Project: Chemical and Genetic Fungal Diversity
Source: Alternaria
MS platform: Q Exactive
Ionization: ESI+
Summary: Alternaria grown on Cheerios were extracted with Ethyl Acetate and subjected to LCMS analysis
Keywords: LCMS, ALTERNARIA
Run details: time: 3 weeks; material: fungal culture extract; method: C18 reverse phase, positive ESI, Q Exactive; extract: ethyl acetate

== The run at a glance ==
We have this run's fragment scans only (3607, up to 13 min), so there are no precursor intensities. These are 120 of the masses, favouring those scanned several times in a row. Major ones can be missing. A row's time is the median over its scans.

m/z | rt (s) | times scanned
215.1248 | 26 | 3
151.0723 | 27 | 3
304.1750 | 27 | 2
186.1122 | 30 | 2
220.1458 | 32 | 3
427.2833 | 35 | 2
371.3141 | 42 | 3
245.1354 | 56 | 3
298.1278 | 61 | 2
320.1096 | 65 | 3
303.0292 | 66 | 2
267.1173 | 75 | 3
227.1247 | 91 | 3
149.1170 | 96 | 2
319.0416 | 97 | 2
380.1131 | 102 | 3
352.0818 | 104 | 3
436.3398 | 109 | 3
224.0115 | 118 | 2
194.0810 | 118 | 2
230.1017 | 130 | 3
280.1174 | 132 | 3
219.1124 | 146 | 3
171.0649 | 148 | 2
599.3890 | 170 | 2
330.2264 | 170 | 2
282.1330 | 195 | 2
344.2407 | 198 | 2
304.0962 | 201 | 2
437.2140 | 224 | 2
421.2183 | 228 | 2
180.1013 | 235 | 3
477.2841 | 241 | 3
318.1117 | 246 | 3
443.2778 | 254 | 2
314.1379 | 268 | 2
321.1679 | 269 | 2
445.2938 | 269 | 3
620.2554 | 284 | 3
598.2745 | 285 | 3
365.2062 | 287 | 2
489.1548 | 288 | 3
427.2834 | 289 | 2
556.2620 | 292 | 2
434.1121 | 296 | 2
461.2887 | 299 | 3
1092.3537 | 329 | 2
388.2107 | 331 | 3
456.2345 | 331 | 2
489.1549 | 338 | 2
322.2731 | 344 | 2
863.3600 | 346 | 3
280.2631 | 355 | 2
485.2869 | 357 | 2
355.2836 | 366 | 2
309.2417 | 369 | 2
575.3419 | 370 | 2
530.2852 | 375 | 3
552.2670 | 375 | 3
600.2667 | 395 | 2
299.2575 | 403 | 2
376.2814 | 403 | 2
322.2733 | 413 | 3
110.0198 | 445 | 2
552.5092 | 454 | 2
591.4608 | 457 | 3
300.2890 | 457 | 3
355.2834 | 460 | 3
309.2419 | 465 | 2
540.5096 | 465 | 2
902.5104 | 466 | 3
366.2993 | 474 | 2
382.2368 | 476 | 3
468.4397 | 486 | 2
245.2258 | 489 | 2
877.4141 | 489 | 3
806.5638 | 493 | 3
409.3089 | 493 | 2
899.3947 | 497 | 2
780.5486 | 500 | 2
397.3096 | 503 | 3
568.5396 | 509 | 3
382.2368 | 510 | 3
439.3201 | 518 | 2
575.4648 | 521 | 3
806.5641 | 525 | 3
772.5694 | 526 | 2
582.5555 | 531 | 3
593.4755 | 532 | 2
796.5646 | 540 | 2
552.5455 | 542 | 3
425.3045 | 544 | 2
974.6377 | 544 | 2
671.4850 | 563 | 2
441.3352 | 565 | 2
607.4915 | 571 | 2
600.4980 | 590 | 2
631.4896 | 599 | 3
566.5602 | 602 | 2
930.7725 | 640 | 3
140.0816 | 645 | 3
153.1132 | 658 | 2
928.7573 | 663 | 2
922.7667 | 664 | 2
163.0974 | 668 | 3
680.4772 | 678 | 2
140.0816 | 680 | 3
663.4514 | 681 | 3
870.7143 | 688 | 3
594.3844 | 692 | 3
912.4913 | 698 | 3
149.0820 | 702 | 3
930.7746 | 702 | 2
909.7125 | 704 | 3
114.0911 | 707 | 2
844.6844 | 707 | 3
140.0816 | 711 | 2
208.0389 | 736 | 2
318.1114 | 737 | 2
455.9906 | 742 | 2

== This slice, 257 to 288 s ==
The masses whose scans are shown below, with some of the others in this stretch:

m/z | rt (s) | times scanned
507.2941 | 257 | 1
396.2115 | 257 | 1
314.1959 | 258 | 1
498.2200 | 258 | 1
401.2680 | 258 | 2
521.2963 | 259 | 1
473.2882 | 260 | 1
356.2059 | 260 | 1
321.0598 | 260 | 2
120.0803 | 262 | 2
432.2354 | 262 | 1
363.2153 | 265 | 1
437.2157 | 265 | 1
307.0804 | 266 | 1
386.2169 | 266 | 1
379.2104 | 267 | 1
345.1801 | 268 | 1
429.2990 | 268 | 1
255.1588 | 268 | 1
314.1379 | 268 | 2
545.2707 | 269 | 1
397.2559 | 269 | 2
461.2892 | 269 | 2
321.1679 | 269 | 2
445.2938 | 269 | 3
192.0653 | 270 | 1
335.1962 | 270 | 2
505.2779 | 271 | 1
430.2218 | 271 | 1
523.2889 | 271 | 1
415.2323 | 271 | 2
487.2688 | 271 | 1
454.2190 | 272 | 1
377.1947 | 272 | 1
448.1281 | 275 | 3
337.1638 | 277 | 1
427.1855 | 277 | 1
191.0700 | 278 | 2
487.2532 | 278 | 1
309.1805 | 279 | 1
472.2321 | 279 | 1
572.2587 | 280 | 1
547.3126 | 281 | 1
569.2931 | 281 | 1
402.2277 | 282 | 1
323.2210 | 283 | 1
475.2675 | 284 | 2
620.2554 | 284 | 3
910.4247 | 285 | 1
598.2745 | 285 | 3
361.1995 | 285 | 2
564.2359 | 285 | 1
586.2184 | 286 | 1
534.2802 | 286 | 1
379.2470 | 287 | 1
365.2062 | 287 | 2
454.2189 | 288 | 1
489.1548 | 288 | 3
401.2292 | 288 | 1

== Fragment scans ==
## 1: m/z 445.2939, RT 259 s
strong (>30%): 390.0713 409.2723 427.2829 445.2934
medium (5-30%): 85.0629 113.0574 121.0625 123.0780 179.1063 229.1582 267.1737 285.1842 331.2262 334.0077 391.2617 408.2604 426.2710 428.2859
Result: Likely formula C27H40O5 ([M+H]+, ion C27H41O5+).
Peak formulas, by exact mass: m/z 445.2934 C27H41O5+ precursor; m/z 427.2829 C27H39O4+; m/z 409.2723 C27H37O3+; m/z 391.2617 C27H35O2+; m/z 331.2262 C21H31O3+; m/z 285.1842 C19H25O2+; m/z 267.1737 C19H23O+; m/z 229.1582 C16H21O+; m/z 179.1063 C11H15O2+

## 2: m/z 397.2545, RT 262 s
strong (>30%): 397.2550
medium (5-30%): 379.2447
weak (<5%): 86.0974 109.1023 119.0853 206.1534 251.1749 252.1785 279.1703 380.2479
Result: Likely formula C20H38O6 ([M+Na]+, ion C20H38NaO6+). Likely class: Prenol lipids.
Peak formulas, by exact mass: m/z 397.2550 C20H38NaO6+ precursor; m/z 379.2447 C20H36NaO5+

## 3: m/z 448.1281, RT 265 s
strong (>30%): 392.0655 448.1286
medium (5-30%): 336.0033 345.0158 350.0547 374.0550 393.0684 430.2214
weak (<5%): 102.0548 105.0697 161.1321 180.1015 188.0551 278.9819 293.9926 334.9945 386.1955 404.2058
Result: Likely metal adduct ion.

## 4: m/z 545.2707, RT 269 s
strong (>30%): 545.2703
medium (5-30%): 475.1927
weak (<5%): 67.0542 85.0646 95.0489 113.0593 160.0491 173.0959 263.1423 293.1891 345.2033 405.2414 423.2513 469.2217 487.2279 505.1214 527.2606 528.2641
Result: Likely formula C28H42O9 ([M+Na]+, ion C28H42NaO9+).
Peak formulas, by exact mass: m/z 545.2703 C28H42NaO9+ precursor; m/z 527.2606 C28H40NaO8+; m/z 487.2279 C25H36NaO8+; m/z 475.1927 C23H32NaO9+; m/z 423.2513 C27H35O4+; m/z 405.2414 C27H33O3+; m/z 345.2033 C19H30NaO4+; m/z 293.1891 C21H25O+; m/z 263.1423 C19H19O+; m/z 173.0959 C12H13O+; m/z 160.0491 C8H9NaO2+•; m/z 113.0593 C6H9O2+; m/z 95.0489 C6H7O+; m/z 85.0646 C5H9O+; m/z 67.0542 C5H7+

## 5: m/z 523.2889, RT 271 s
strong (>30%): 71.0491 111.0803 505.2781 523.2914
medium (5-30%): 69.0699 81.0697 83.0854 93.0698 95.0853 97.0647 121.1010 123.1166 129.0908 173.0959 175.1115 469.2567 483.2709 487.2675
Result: Comes out with scan 4, and together they fit one molecule, C28H42O9, as [M+Na]+ there and [M+H]+ here. That would make the ion C28H43O9+.
Peak formulas, by exact mass: m/z 523.2914 C28H43O9+ precursor; m/z 505.2781 C28H41O8+; m/z 487.2675 C28H39O7+; m/z 469.2567 C28H37O6+; m/z 175.1115 C12H15O+; m/z 173.0959 C12H13O+; m/z 129.0908 C7H13O2+; m/z 123.1166 C9H15+; m/z 121.1010 C9H13+; m/z 111.0803 C7H11O+; m/z 97.0647 C6H9O+; m/z 95.0853 C7H11+; m/z 93.0698 C7H9+; m/z 83.0854 C6H11+; m/z 81.0697 C6H9+; m/z 71.0491 C4H7O+; m/z 69.0699 C5H9+

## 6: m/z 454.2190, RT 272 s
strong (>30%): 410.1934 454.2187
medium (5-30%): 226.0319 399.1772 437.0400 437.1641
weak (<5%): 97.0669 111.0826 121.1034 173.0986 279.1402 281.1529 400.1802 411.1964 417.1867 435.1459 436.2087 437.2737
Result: Tentative composition C24H33NNaO6+.
Peak formulas, by exact mass: m/z 454.2187 C24H33NNaO6+ precursor; m/z 436.2087 C24H31NNaO5+; m/z 410.1934 C22H29NNaO5+; m/z 399.1772 C21H28NaO6+; m/z 281.1529 C19H21O2+; m/z 226.0319 C7H9NNaO6+
Ranked candidates for C24H33NO6 [M+Na]+: CC(=CCC1=C(O)C(NC(CO)C(=O)O)=CC(=O)C1=O)CCC1(C)CCC=C(C)C1C, p=0.11; C=C1C(C)CCCC1(C)CCC(C)=CCC1=C(O)C(NC(CO)C(=O)O)=CC(=O)C1=O, p=0.05; other, p=0.84

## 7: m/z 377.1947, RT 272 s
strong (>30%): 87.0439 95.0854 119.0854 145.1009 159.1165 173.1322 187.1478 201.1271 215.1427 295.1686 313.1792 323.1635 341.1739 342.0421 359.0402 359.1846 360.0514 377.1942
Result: Likely formula C21H28O6 ([M+H]+, ion C21H29O6+). This scan alone may not settle the call.
Peak formulas, by exact mass: m/z 377.1942 C21H29O6+ precursor; m/z 359.1846 C21H27O5+; m/z 341.1739 C21H25O4+; m/z 323.1635 C21H23O3+; m/z 313.1792 C20H25O3+; m/z 295.1686 C20H23O2+; m/z 215.1427 C15H19O+; m/z 201.1271 C14H17O+; m/z 187.1478 C14H19+; m/z 173.1322 C13H17+; m/z 159.1165 C12H15+; m/z 145.1009 C11H13+; m/z 119.0854 C9H11+; m/z 95.0854 C7H11+; m/z 87.0439 C4H7O2+

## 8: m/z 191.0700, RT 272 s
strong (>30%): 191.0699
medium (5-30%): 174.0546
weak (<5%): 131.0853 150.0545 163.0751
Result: Tentative composition C11H11O3+. This scan alone may not settle the call.

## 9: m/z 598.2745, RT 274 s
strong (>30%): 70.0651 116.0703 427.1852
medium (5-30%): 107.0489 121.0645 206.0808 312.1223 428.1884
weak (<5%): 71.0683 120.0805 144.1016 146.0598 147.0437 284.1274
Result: By mass alone: 121.0645 C8H9O+, 116.0703 C5H10NO2+, 107.0489 C7H7O+, 70.0651 C4H8N+. Possible markers: 70.0651 (proline immonium). Formula candidates: C31H40N3O9+, score 0.27. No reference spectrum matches.

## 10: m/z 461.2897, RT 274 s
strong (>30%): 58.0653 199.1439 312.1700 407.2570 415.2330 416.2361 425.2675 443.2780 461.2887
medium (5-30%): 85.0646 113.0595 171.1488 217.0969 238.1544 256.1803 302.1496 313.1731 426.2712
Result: Likely formula C27H40O6 ([M+H]+, ion C27H41O6+).

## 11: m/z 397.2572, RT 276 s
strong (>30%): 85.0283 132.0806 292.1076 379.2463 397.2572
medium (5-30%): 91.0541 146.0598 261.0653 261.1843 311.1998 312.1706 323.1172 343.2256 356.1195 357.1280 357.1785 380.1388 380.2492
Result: Tentative composition C22H37O6+.

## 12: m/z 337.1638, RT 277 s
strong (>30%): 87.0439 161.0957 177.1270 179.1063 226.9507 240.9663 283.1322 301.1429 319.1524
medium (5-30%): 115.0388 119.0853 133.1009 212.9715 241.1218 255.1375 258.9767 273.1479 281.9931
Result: Likely formula C18H24O6 ([M+H]+, ion C18H25O6+).
Peak formulas, by exact mass: m/z 319.1524 C18H23O5+; m/z 301.1429 C18H21O4+; m/z 283.1322 C18H19O3+; m/z 273.1479 C17H21O3+; m/z 255.1375 C17H19O2+; m/z 241.1218 C16H17O2+; m/z 179.1063 C11H15O2+; m/z 177.1270 C12H17O+; m/z 161.0957 C11H13O+; m/z 133.1009 C10H13+; m/z 119.0853 C9H11+; m/z 115.0388 C5H7O3+; m/z 87.0439 C4H7O2+
Ranked candidates for C18H24O6 [M+H]+: Dihydrotetrodecamycin, CC1OC(=O)C2=C1OC1C(O)C3(O)CCCCC3C(C)(C2=O)C1C, p=0.05; CC(CCC(=O)O)C1=CCC2(C)OC3=C(CC12)C(=O)C(O)CC3O (in silico), p=0.03; other, p=0.92

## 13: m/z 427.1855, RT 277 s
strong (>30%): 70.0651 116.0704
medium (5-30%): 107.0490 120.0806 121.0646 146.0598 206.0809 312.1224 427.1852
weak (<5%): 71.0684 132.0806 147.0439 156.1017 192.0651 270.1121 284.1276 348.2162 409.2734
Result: Tentative composition C23H27N2O6+.
Peak formulas, by exact mass: m/z 427.1852 C23H27N2O6+ precursor; m/z 312.1224 C18H18NO4+; m/z 206.0809 C11H12NO3+; m/z 146.0598 C9H8NO+; m/z 121.0646 C8H9O+; m/z 120.0806 C8H10N+; m/z 116.0704 C5H10NO2+; m/z 107.0490 C7H7O+; m/z 70.0651 C4H8N+

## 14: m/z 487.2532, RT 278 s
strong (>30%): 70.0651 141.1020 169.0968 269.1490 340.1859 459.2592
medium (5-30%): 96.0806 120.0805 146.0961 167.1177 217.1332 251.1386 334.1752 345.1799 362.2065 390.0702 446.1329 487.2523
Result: Losses from the precursor: CO to 459.2592. By mass alone: 169.0968 C8H13N2O2+, 167.1177 C9H15N2O+, 146.0961 C10H12N+, 141.1020 C7H13N2O+, 120.0805 C8H10N+, 96.0806 C6H10N+, 70.0651 C4H8N+. Possible markers: 120.0805 (phenylalanine immonium), 70.0651 (proline immonium). No confident formula. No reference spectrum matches.

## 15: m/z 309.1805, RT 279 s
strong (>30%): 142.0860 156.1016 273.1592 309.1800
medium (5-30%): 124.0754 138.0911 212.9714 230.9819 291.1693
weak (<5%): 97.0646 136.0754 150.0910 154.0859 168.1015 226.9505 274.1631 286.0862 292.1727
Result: Tentative composition C16H25N2O4+.
Peak formulas, by exact mass: m/z 309.1800 C16H25N2O4+ precursor; m/z 291.1693 C16H23N2O3+; m/z 273.1592 C16H21N2O2+; m/z 168.1015 C9H14NO2+; m/z 156.1016 C8H14NO2+; m/z 154.0859 C8H12NO2+; m/z 150.0910 C9H12NO+; m/z 142.0860 C7H12NO2+; m/z 138.0911 C8H12NO+; m/z 136.0754 C8H10NO+; m/z 124.0754 C7H10NO+; m/z 97.0646 C6H9O+

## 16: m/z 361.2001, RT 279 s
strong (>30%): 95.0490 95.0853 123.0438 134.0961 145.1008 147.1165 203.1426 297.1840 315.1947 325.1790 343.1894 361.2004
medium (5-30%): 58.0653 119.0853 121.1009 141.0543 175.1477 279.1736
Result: Likely formula C21H28O5 ([M+H]+, ion C21H29O5+). Likely class: Prenol lipids.
Peak formulas, by exact mass: m/z 361.2004 C21H29O5+ precursor; m/z 343.1894 C21H27O4+; m/z 325.1790 C21H25O3+; m/z 315.1947 C20H27O3+; m/z 297.1840 C20H25O2+; m/z 279.1736 C20H23O+; m/z 203.1426 C14H19O+; m/z 175.1477 C13H19+; m/z 147.1165 C11H15+; m/z 145.1008 C11H13+; m/z 141.0543 C7H9O3+; m/z 123.0438 C7H7O2+; m/z 121.1009 C9H13+; m/z 119.0853 C9H11+; m/z 95.0853 C7H11+; m/z 95.0490 C6H7O+

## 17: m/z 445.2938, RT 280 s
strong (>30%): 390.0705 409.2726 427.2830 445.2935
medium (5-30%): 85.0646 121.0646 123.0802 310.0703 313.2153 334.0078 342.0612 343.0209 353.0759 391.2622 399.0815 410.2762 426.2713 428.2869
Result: Likely formula C27H40O5 ([M+H]+, ion C27H41O5+).
Peak formulas, by exact mass: m/z 445.2935 C27H41O5+ precursor; m/z 427.2830 C27H39O4+; m/z 409.2726 C27H37O3+; m/z 391.2622 C27H35O2+; m/z 313.2153 C21H29O2+; m/z 123.0802 C8H11O+; m/z 121.0646 C8H9O+; m/z 85.0646 C5H9O+

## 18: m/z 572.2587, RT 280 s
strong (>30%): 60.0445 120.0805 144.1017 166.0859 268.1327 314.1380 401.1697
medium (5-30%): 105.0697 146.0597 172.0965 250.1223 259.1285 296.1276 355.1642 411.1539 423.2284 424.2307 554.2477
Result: Losses from the precursor: H2O to 554.2477. Formula candidates: C29H38N3O9+, score 0.66; C25H44NNaO10P+, score 0.14. The first would be C29H37N3O9 as [M+H]+. Assuming C29H38N3O9+: assigned ions: 554.2477 C29H36N3O8+, 423.2284 C25H31N2O4+, 411.1539 C22H23N2O6+, 401.1697 C21H25N2O6+, 355.1642 C20H23N2O4+, 314.1380 C18H20NO4+, 296.1276 C18H18NO3+, 268.1327 C17H18NO2+, 259.1285 C11H19N2O5+, 250.1223 C17H16NO+, 172.0965 C8H14NO3+, 166.0859 C9H12NO2+, 146.0597 C9H8NO+, 144.1017 C7H14NO2+, 120.0805 C8H10N+, 105.0697 C8H9+, 60.0445 C2H6NO+. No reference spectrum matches.

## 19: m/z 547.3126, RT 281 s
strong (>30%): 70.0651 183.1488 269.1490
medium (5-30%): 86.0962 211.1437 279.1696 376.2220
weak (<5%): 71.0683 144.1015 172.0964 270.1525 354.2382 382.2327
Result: By mass alone: 86.0962 C5H12N+, 70.0651 C4H8N+. Possible markers: 70.0651 (proline immonium). No confident formula. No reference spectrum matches.

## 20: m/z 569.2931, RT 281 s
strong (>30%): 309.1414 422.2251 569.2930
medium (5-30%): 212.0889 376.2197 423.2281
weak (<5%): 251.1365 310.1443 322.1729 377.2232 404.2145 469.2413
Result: Likely formula C28H42N4O7 ([M+Na]+, ion C28H42N4NaO7+). Likely class: Polypeptides.
Peak formulas, by exact mass: m/z 569.2930 C28H42N4NaO7+ precursor; m/z 422.2251 C19H33N3NaO6+; m/z 404.2145 C19H31N3NaO5+; m/z 376.2197 C18H31N3NaO4+; m/z 322.1729 C14H25N3NaO4+; m/z 309.1414 C13H22N2NaO5+; m/z 212.0889 C8H15NNaO4+

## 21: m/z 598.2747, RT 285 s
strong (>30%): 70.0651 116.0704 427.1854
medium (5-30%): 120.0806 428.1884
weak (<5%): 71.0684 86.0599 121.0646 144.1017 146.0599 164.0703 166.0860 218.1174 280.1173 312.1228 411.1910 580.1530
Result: By mass alone: 120.0806 C8H10N+, 116.0704 C5H10NO2+, 70.0651 C4H8N+. Possible markers: 70.0651 (proline immonium). Formula candidates: C31H40N3O9+, score 0.25. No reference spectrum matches.

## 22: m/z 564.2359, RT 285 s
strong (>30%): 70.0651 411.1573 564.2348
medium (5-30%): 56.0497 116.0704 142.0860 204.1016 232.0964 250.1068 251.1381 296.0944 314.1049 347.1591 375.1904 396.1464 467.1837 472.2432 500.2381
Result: By mass alone: 142.0860 C7H12NO2+, 116.0704 C5H10NO2+, 70.0651 C4H8N+, 56.0497 C3H6N+. Possible markers: 70.0651 (proline immonium). Formula candidates: C27H38N3O8S+, score 0.39. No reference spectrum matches.

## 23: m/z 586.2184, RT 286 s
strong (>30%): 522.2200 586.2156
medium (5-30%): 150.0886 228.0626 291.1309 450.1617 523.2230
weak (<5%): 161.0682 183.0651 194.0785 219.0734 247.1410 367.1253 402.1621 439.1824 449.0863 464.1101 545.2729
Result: Formula candidates: C27H37N3NaO8S+, score 0.13. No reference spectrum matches.

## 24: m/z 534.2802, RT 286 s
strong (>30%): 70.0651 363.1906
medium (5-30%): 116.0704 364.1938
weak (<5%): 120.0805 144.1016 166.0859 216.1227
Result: By mass alone: 116.0704 C5H10NO2+, 70.0651 C4H8N+. Possible markers: 70.0651 (proline immonium). Formula candidates: C27H40N3O8+, score 0.43. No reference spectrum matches.

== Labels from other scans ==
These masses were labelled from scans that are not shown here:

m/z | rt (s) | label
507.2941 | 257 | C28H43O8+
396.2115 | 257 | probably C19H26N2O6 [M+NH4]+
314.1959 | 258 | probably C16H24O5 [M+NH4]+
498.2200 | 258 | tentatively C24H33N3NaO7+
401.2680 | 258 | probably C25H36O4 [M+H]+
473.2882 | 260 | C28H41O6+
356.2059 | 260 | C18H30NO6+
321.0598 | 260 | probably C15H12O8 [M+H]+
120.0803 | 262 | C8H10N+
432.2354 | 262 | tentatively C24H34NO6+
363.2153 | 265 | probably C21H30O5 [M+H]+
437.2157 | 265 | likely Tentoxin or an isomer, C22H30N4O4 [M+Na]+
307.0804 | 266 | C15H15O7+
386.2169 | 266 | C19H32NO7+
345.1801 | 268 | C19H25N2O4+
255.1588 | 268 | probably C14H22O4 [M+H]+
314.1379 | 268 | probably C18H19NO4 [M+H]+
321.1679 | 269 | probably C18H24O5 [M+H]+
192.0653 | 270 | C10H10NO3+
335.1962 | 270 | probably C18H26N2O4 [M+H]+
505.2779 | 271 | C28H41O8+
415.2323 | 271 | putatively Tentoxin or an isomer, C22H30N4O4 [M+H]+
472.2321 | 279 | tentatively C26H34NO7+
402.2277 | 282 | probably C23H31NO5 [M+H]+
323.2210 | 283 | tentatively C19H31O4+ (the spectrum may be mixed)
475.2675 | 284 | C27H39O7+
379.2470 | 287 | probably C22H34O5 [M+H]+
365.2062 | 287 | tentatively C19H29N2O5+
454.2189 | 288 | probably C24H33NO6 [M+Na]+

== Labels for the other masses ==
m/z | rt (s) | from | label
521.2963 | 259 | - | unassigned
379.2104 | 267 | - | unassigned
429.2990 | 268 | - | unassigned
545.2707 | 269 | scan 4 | probably C28H42O9 [M+Na]+
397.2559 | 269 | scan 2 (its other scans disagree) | probably C20H38O6 [M+Na]+
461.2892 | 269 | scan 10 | probably C27H40O6 [M+H]+
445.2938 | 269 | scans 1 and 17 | probably C27H40O5 [M+H]+
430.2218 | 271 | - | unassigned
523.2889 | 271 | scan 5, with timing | probably [M+H]+ of the molecule that gives 545.2707 (C28H42O9)
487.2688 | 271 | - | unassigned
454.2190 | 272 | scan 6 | tentatively C24H33NNaO6+
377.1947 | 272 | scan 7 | probably C21H28O6 [M+H]+
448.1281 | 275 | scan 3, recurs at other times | probably a metal adduct ion (perhaps background, or a peak's tail)
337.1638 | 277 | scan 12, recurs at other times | probably C18H24O6 [M+H]+ (perhaps background, or a peak's tail)
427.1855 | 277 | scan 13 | tentatively C23H27N2O6+
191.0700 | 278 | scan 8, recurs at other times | tentatively C11H11O3+ (perhaps background, or a peak's tail)
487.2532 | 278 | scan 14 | unassigned
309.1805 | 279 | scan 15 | tentatively C16H25N2O4+
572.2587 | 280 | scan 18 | unassigned
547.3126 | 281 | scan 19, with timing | probably [M+H]+ of the molecule that gives 569.2931 (C28H42N4O7)
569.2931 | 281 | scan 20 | probably C28H42N4O7 [M+Na]+
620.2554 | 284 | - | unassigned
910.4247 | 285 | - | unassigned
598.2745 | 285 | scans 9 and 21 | unassigned
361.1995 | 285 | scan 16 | probably C21H28O5 [M+H]+
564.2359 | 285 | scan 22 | unassigned
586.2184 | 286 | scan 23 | unassigned
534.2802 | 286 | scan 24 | unassigned
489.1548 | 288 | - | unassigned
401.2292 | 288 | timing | probably [M+Na]+ of the molecule that gives 379.2470 (C22H34O5)

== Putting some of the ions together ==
- At 269 s, 2 masses probably come from one molecule, C28H42O9: 545.2707 [M+Na]+ and 523.2889 [M+H]+.
- At 281 s, 2 masses probably come from one molecule, C28H42N4O7: 569.2931 [M+Na]+ and 547.3126 [M+H]+.
- At 287 s, 2 masses probably come from one molecule, C22H34O5: 379.2470 [M+H]+ and 401.2292 [M+Na]+.